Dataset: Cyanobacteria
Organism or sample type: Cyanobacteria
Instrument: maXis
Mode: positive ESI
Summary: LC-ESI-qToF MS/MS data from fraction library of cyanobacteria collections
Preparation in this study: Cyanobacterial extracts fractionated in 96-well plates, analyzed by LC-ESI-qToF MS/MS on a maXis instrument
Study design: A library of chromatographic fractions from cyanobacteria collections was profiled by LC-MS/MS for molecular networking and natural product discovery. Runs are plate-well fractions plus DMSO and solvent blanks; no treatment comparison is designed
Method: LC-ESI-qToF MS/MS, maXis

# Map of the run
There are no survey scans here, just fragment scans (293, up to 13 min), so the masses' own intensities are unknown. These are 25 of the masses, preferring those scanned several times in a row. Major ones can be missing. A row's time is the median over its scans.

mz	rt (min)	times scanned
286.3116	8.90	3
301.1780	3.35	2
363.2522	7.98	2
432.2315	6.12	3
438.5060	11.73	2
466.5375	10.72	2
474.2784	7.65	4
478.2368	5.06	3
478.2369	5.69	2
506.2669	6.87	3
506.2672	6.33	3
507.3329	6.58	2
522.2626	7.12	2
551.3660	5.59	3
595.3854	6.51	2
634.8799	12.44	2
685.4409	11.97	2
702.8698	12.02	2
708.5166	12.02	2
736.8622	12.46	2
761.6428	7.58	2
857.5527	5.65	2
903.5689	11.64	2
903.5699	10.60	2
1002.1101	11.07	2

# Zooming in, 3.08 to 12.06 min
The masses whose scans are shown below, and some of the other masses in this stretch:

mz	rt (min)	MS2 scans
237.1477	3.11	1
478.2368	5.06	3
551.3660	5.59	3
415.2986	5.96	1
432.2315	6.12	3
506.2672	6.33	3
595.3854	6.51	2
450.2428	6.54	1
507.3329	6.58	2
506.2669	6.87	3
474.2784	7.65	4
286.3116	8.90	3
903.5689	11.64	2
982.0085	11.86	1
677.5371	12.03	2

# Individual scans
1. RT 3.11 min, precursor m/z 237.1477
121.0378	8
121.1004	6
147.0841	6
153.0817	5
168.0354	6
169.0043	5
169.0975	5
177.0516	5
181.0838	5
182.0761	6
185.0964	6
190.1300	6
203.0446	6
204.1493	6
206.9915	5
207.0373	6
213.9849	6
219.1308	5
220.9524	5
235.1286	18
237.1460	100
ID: Ion formula probably C14H21O3+. This scan alone may not settle the call.

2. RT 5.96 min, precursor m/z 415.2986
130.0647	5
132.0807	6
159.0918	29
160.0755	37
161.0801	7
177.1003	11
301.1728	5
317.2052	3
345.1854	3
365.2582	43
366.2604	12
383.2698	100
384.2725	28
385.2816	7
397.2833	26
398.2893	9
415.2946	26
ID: Ion C25H39N2O3+, likely [M+H]+ of C25H38N2O3; structure open.
Assigned peaks:
  130.0647: C9H8N+
  132.0807: C9H10N+
  159.0918: C10H11N2+
  160.0755: C10H10NO+
  177.1003: C10H13N2O+
  365.2582: C24H33N2O+
  383.2698: C24H35N2O2+ loss of CH4O
  385.2816: C24H37N2O2+ loss of CH2O
  397.2833: C25H37N2O2+ loss of H2O
  415.2946: C25H39N2O3+ precursor

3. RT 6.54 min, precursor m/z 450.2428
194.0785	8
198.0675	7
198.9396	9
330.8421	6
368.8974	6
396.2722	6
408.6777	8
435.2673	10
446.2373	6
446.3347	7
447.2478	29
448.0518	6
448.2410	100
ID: Ion formula probably C25H37ClNO4+. This ion alone may not settle the call. Some main peaks are unassigned, so the spectrum may be mixed.

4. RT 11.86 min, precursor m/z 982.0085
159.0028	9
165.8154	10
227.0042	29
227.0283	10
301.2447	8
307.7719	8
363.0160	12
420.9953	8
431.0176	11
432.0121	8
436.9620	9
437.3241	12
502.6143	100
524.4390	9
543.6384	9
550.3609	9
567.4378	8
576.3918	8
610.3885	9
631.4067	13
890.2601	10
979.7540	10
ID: Ion formula probably C64H130N2NaO2+. This ion alone may not settle the call. Some main peaks are unassigned, so the spectrum may be mixed.

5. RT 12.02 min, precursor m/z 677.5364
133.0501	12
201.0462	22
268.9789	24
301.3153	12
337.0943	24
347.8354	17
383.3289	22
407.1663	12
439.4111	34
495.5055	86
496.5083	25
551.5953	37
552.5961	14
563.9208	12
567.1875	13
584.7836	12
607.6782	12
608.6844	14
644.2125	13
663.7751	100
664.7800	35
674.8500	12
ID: Reads as inorganic or metal-containing ion. This scan alone may not settle the call.

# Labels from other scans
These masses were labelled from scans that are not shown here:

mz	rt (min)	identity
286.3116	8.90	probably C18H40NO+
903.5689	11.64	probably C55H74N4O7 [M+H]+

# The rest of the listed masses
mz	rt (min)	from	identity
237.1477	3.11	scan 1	tentatively C14H21O3+
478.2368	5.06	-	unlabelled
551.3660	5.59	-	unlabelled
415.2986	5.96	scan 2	probably C25H38N2O3 [M+H]+
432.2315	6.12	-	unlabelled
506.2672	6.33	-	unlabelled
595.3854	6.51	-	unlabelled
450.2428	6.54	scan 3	tentatively C25H37ClNO4+ (the spectrum may be mixed)
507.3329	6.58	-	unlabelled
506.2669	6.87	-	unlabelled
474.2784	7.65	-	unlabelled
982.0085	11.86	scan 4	tentatively C64H130N2NaO2+ (the spectrum may be mixed)
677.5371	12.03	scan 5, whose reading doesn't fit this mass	unlabelled